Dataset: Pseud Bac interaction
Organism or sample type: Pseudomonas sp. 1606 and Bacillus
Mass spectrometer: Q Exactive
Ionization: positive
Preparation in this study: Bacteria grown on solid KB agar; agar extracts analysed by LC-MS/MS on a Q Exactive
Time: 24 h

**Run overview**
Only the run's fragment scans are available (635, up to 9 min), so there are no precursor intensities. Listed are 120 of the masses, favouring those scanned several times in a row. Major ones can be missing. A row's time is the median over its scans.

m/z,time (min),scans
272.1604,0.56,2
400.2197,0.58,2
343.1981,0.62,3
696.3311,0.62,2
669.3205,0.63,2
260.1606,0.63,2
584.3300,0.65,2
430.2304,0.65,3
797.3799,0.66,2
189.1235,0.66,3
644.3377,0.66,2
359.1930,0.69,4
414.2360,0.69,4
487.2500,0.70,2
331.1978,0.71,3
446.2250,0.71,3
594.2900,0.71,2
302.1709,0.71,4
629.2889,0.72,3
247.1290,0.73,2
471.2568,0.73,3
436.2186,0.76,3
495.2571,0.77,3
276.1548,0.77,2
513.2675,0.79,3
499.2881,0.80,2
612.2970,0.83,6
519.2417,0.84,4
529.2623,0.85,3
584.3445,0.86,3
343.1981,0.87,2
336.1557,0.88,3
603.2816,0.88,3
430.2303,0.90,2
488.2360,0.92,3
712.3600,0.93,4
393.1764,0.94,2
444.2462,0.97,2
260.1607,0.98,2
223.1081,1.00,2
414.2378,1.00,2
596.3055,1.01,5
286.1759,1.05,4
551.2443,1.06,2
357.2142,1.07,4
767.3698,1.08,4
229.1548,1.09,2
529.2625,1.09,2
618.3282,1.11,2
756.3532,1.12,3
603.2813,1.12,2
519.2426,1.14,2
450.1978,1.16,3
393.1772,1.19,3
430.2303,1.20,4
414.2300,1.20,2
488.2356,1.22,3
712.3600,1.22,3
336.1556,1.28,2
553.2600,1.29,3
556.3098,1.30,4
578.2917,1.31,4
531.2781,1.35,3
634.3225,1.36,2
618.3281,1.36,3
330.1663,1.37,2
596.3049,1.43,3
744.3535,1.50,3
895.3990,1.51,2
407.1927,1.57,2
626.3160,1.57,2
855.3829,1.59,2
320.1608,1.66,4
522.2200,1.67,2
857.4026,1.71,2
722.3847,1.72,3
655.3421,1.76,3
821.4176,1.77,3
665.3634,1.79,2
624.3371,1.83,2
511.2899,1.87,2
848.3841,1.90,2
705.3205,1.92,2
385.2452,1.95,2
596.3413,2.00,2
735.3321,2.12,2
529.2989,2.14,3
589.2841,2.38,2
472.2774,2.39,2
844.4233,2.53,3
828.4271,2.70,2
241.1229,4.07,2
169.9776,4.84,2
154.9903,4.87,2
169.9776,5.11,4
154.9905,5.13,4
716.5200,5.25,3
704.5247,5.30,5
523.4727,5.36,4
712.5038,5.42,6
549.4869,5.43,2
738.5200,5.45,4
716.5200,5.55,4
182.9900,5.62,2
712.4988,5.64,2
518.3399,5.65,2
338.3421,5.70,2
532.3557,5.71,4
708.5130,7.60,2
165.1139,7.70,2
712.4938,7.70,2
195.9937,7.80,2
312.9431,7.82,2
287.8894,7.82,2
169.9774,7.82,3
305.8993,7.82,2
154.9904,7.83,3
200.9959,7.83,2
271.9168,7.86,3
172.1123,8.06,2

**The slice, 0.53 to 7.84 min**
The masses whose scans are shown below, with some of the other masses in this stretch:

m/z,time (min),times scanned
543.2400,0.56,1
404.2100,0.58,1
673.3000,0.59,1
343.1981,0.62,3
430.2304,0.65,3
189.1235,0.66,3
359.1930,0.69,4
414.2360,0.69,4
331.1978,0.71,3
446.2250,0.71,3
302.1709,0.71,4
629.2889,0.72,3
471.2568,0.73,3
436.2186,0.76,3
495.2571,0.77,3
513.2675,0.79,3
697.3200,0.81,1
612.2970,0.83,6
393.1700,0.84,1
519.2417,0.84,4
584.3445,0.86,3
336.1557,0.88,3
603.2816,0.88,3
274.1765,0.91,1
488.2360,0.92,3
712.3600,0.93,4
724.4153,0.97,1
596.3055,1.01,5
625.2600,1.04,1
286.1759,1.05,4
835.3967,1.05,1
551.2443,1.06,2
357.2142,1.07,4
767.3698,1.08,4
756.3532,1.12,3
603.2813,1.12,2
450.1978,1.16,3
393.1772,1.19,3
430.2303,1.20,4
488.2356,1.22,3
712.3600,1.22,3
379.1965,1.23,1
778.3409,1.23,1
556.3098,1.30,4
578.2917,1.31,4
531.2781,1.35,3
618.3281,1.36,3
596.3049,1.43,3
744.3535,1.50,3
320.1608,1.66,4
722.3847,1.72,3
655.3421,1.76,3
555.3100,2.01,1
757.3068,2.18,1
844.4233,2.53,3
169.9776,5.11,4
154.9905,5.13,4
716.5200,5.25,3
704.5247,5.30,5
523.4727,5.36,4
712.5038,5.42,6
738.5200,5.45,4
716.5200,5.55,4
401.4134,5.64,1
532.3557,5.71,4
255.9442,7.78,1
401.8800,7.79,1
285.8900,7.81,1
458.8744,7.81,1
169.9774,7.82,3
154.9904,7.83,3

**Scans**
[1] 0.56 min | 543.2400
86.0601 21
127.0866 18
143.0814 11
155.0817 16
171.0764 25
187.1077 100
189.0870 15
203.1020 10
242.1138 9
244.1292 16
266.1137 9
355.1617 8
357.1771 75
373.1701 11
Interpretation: Ion C22H35N6O10+, likely [M+H]+ of C22H34N6O10; structure open. (p = 0.74).
Structure candidates for C22H34N6O10 [M+H]+, most likely first: CC(NC(=O)CNC(=O)C(CCC(=O)O)NC(=O)C1CCCN1C(=O)CNC(=O)C1CC(O)CN1)C(=O)O (in silico), p=0.15; something else, p=0.85
Peak formulas, by exact mass: 266.1137 = C12H16N3O4+; 244.1292 = C10H18N3O4+; 242.1138 = C10H16N3O4+; 203.1020 = C8H15N2O4+; 189.0870 = C7H13N2O4+; 187.1077 = C8H15N2O3+; 171.0764 = C7H11N2O3+; 143.0814 = C6H11N2O2+; 86.0601 = C4H8NO+

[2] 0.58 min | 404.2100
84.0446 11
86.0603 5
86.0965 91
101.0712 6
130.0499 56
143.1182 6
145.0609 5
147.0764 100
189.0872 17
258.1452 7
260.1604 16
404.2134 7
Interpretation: Fragments with one fitting formula: 147.0764 C5H11N2O3+, 143.1182 C7H15N2O+, 130.0499 C5H8NO3+, 101.0712 C4H9N2O+, 86.0965 C5H12N+, 86.0603 C4H8NO+, 84.0446 C4H6NO+. Often a marker: 86.0965 (leucine or isoleucine immonium); isomers are possible.

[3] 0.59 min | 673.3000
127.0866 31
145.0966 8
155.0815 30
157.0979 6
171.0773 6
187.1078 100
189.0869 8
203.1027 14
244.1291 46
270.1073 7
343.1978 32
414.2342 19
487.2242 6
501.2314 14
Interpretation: Fragments with one fitting formula: 145.0966 C6H13N2O2+.

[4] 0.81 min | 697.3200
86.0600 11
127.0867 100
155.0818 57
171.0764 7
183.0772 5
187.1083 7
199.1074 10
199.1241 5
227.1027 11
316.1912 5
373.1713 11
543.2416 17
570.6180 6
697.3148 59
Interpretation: Best ion formula, uncertain: C29H45N8O12+. (p = 0.66).
Structure candidates for C29H44N8O12 [M+H]+, most likely first: CC(NC(=O)CNC(=O)C(CCC(=O)O)NC(=O)C1CCCN1C(=O)CNC(=O)C1CC(O)CN1C(=O)C1CCCN1C(=O)CN)C(=O)O (in silico), p=0.10; something else, p=0.90
Peak formulas, by exact mass: 697.3148 = precursor; 316.1912 = C19H26NO3+; 227.1027 = C10H15N2O4+; 199.1241 = C13H15N2+; 199.1074 = C9H15N2O3+; 187.1083 = C8H15N2O3+; 183.0772 = C8H11N2O3+; 171.0764 = C7H11N2O3+; 86.0600 = C4H8NO+

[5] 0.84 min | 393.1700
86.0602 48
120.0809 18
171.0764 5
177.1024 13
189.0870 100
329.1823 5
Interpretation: Ranked ion formulas (unconfirmed): C16H29N2O7S+ 0.52. Top candidate: [M+H]+ of C16H28N2O7S. Assuming C16H29N2O7S+: peaks explained: 189.0870 C7H13N2O4+, 177.1024 C10H13N2O+, 171.0764 C7H11N2O3+, 120.0809 C8H10N+, 86.0602 C4H8NO+.

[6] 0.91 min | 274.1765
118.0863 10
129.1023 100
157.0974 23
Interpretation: [M+H]+ of C12H23N3O4; a weak lead is Gly-Val-Val, CC(C)C(NC(=O)C(NC(=O)CN)C(C)C)C(=O)O or something close to it. (p = 0.63).
Peak formulas, by exact mass: 157.0974 = C7H13N2O2+; 129.1023 = C6H13N2O+; 118.0863 = C5H12NO2+

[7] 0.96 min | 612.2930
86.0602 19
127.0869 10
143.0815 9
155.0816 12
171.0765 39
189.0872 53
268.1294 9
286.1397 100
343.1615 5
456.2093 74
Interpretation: Fragments with one fitting formula: 171.0765 C7H11N2O3+, 143.0815 C6H11N2O2+, 86.0602 C4H8NO+. Ranked ion formulas (unconfirmed): C32H42N3O9+ 0.11.

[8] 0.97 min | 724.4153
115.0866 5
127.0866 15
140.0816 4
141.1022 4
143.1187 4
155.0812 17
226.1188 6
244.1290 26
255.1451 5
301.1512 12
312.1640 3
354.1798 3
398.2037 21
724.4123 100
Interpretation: Best ion formula, uncertain: C31H54N11O9+. (p = 0.51).
Peak formulas, by exact mass: 724.4123 = precursor; 244.1290 = C10H18N3O4+; 226.1188 = C10H16N3O3+; 143.1187 = C7H15N2O+; 141.1022 = C7H13N2O+; 140.0816 = C6H10N3O+; 115.0866 = C5H11N2O+

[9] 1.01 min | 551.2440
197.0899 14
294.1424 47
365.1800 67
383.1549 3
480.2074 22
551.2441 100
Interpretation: Best ion formula, uncertain: C22H36N6NaO9+. (p = 0.52).
Peak formulas, by exact mass: 551.2441 = precursor; 197.0899 = C7H14N2NaO3+

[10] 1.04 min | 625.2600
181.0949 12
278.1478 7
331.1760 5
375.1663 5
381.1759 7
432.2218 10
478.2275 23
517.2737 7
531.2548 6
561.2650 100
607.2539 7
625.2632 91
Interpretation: Best ion formula, uncertain: C25H42N6NaO9S+. Another ion of the same compound would help confirm this. (p = 0.70).
Peak formulas, by exact mass: 625.2632 = precursor; 607.2539 = C25H40N6NaO8S+ loss of H2O; 561.2650 = C24H38N6NaO8+ loss of CH4OS; 517.2737 = C23H38N6NaO6+; 478.2275 = C20H33N5NaO7+; 278.1478 = C12H21N3NaO3+; 181.0949 = C7H14N2NaO2+

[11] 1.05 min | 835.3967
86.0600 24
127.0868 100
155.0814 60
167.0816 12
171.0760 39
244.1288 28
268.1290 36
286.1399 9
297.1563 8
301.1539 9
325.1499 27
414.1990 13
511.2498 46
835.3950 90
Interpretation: Ion C36H55N10O13+, likely [M+H]+ of C36H54N10O13; structure open. (p = 0.83).
Structure candidates for C36H54N10O13 [M+H]+, most likely first: CC(NC(=O)C1CCCN1C(=O)CNC(=O)C1CC(O)CN1C(=O)C1CCCN1C(=O)CNC(=O)C1CC(O)CN1C(=O)C1CCCN1C(=O)CN)C(=O)NCC(=O)O (in silico), p=0.18; something else, p=0.82
Peak formulas, by exact mass: 835.3950 = precursor; 286.1399 = C12H20N3O5+; 268.1290 = C12H18N3O4+; 244.1288 = C10H18N3O4+; 171.0760 = C7H11N2O3+; 167.0816 = C8H11N2O2+; 86.0600 = C4H8NO+

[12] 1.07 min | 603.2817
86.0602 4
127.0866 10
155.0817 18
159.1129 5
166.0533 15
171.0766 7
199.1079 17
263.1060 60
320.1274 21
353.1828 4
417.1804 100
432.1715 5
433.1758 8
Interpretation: Ion C25H43N6O9S+, likely [M+H]+ of C25H42N6O9S; structure open. (p = 0.75). Class: Polypeptides.
Peak formulas, by exact mass: 433.1758 = C17H29N4O7S+; 417.1804 = C17H29N4O6S+; 353.1828 = C16H25N4O5+; 199.1079 = C9H15N2O3+; 171.0766 = C7H11N2O3+; 166.0533 = C5H12NO3S+; 159.1129 = C7H15N2O2+; 86.0602 = C4H8NO+

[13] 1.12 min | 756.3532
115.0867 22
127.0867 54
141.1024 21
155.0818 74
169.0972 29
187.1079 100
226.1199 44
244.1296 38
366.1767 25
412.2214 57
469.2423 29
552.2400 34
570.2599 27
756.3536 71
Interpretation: Best ion formula, uncertain: C31H50N9O13+. (p = 0.56).
Peak formulas, by exact mass: 756.3536 = precursor; 570.2599 = C21H40N5O13+; 187.1079 = C8H15N2O3+; 169.0972 = C8H13N2O2+; 141.1024 = C7H13N2O+; 115.0867 = C5H11N2O+

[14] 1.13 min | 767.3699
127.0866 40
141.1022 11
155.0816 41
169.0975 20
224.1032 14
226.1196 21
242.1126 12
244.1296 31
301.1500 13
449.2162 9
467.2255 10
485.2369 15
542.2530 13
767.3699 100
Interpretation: Ion C32H51N10O12+, likely [M+H]+ of C32H50N10O12; structure open. (p = 0.71).
Structure candidates for C32H50N10O12 [M+H]+, most likely first: CC(NC(=O)C1CCCN1C(=O)CN)C(=O)NCC(=O)N1CCCC1C(=O)NC(CO)C(=O)NCC(=O)N1CCCC1C(=O)NC(C)C(=O)NCC(=O)O (in silico), p=0.12; something else, p=0.88
Peak formulas, by exact mass: 767.3699 = precursor; 226.1196 = C10H16N3O3+; 224.1032 = C10H14N3O3+; 169.0975 = C8H13N2O2+; 141.1022 = C7H13N2O+

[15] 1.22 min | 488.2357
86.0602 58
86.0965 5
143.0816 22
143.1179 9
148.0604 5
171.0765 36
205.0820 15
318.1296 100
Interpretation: [M+H]+ of C20H33N5O9; a weak lead is CC(C)CC(NC(=O)CN)C(=O)N1CC(O)CC1C(=O)NCC(=O)NC(CCC(=O)O)C(=O)O or something close to it. (p = 0.52).
Structure candidates for C20H33N5O9 [M+H]+, most likely first: CC(C)CC(NC(=O)CN)C(=O)N1CC(O)CC1C(=O)NCC(=O)NC(CCC(=O)O)C(=O)O, p=0.41; CCC(C)C(NC(=O)CN)C(=O)N1CC(O)CC1C(=O)NCC(=O)NC(CCC(=O)O)C(=O)O (in silico), p=0.04; something else, p=0.55
Peak formulas, by exact mass: 318.1296 = C12H20N3O7+; 205.0820 = C7H13N2O5+; 171.0765 = C7H11N2O3+; 148.0604 = C5H10NO4+; 143.1179 = C7H15N2O+; 143.0816 = C6H11N2O2+; 86.0965 = C5H12N+; 86.0602 = C4H8NO+

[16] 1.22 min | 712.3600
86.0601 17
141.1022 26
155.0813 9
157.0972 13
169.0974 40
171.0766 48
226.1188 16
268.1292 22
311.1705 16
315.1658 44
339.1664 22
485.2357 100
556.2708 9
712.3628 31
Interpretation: Fragments with one fitting formula: 171.0766 C7H11N2O3+, 169.0974 C8H13N2O2+, 157.0972 C7H13N2O2+, 86.0601 C4H8NO+.

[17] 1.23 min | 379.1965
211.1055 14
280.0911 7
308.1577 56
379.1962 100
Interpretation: Best ion formula, uncertain: C16H28N4NaO5+. (p = 0.66).
Peak formulas, by exact mass: 379.1962 = precursor; 308.1577 = C13H23N3NaO4+ loss of C3H5NO; 280.0911 = C10H15N3NaO5+ loss of C6H13N; 211.1055 = C8H16N2NaO3+

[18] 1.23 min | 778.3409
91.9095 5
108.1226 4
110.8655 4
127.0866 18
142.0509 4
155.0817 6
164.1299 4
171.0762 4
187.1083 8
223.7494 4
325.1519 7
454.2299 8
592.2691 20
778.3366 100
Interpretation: Fragments with one fitting formula: 171.0762 C7H11N2O3+.

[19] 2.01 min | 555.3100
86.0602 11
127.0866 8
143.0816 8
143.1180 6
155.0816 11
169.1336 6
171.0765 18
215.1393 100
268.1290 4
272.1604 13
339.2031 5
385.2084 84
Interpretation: Fragments with one fitting formula: 171.0765 C7H11N2O3+, 169.1336 C9H17N2O+, 143.1180 C7H15N2O+, 143.0816 C6H11N2O2+, 86.0602 C4H8NO+. Ranked ion formulas (unconfirmed): C28H47N2O7S+ 0.26.

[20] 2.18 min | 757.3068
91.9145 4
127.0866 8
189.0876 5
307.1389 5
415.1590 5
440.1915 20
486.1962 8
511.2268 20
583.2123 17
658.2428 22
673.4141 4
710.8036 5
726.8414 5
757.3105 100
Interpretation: Not annotated.

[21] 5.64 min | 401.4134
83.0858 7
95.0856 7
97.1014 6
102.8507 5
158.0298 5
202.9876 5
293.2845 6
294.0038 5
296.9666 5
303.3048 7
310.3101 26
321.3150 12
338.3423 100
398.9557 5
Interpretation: Fragments with one fitting formula: 97.1014 C7H13+, 95.0856 C7H11+, 83.0858 C6H11+.

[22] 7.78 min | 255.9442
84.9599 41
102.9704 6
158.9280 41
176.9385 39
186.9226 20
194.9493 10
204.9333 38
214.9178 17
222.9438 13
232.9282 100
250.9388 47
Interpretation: Reads as inorganic or metal-containing ion. (p = 0.80)

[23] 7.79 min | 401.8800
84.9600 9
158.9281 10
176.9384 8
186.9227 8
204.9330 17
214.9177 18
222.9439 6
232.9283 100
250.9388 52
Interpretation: Reads as inorganic or metal-containing ion. (p = 0.80)

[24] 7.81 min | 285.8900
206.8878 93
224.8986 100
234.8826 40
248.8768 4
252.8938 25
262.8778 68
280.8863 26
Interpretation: Reads as inorganic or metal-containing ion. (p = 0.80)

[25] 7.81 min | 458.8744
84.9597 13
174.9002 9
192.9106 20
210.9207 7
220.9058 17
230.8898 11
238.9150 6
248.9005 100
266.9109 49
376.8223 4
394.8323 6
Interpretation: Reads as inorganic or metal-containing ion. (p = 0.80)

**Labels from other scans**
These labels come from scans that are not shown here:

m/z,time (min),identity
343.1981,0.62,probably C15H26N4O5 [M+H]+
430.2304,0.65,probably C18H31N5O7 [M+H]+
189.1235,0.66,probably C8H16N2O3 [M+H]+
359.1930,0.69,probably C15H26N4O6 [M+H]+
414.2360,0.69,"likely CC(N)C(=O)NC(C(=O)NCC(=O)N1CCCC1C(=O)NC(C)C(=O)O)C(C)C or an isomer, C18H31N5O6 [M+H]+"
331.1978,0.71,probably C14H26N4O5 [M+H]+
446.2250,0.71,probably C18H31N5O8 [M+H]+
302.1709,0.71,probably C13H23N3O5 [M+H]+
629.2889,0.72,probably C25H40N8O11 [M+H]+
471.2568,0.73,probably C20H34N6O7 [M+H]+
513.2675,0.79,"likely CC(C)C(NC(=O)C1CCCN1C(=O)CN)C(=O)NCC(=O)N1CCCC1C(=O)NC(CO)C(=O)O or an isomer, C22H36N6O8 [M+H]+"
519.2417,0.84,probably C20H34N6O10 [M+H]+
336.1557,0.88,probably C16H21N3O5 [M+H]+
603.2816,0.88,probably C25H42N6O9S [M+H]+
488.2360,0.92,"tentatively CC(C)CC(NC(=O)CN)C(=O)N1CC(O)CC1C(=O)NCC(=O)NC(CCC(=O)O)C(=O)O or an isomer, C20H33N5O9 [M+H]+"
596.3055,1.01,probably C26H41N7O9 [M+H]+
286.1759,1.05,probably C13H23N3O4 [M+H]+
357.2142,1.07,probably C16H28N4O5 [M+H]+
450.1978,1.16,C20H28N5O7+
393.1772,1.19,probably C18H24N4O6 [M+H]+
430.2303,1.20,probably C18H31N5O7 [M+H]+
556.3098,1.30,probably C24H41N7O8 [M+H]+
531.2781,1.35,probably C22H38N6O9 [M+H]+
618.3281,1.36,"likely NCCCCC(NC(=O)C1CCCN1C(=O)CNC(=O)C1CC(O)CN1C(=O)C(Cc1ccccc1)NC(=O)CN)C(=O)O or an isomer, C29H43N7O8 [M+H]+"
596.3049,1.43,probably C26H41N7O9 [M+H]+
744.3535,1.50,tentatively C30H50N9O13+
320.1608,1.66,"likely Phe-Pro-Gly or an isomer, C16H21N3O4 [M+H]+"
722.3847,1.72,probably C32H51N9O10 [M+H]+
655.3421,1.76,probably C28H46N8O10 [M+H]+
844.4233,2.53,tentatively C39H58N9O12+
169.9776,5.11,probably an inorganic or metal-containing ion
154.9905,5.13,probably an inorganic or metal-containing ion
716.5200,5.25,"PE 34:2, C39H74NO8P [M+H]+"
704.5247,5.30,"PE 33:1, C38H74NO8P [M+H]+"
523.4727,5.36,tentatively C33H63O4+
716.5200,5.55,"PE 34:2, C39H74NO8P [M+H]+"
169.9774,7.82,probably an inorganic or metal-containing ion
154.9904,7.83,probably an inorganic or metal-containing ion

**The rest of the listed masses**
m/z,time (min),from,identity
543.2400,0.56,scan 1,probably C22H34N6O10 [M+H]+
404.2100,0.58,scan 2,unknown
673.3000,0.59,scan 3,unknown
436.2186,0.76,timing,probably [M+Na]+ of the molecule that gives 414.2360 (C18H31N5O6)
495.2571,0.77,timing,probably [M+H-H2O]+ of the molecule that gives 513.2675 (C22H36N6O8)
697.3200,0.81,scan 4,tentatively C29H45N8O12+
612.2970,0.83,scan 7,unknown
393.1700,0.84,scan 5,unknown
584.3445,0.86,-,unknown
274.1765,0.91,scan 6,"tentatively Gly-Val-Val or an isomer, C12H23N3O4 [M+H]+"
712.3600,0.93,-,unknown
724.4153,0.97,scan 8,tentatively C31H54N11O9+
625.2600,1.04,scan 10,tentatively C25H42N6NaO9S+
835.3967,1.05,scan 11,probably C36H54N10O13 [M+H]+
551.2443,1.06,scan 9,tentatively C22H36N6NaO9+
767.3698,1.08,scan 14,probably C32H50N10O12 [M+H]+
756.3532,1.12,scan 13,tentatively C31H50N9O13+
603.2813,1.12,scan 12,probably C25H42N6O9S [M+H]+
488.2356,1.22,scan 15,"tentatively CC(C)CC(NC(=O)CN)C(=O)N1CC(O)CC1C(=O)NCC(=O)NC(CCC(=O)O)C(=O)O or an isomer, C20H33N5O9 [M+H]+"
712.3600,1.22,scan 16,unknown
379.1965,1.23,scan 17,tentatively C16H28N4NaO5+
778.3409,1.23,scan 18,unknown
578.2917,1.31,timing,probably [M+Na]+ of the molecule that gives 556.3098 (C24H41N7O8)
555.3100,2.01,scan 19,unknown
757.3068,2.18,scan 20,unknown
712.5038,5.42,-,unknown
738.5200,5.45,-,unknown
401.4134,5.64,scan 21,unknown
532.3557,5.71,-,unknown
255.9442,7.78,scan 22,probably an inorganic or metal-containing ion
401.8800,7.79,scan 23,probably an inorganic or metal-containing ion
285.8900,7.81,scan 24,probably an inorganic or metal-containing ion
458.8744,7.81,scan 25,probably an inorganic or metal-containing ion

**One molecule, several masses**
- At 0.69 min, 2 masses probably come from one molecule, likely CC(N)C(=O)NC(C(=O)NCC(=O)N1CCCC1C(=O)NC(C)C(=O)O)C(C)C or an isomer (C18H31N5O6): 414.2360 [M+H]+ and 436.2186 [M+Na]+.
- At 0.79 min, 2 masses probably come from one molecule, likely CC(C)C(NC(=O)C1CCCN1C(=O)CN)C(=O)NCC(=O)N1CCCC1C(=O)NC(CO)C(=O)O or an isomer (C22H36N6O8): 513.2675 [M+H]+ and 495.2571 [M+H-H2O]+.
- At 1.30 min, 2 masses probably come from one molecule, C24H41N7O8: 556.3098 [M+H]+ and 578.2917 [M+Na]+.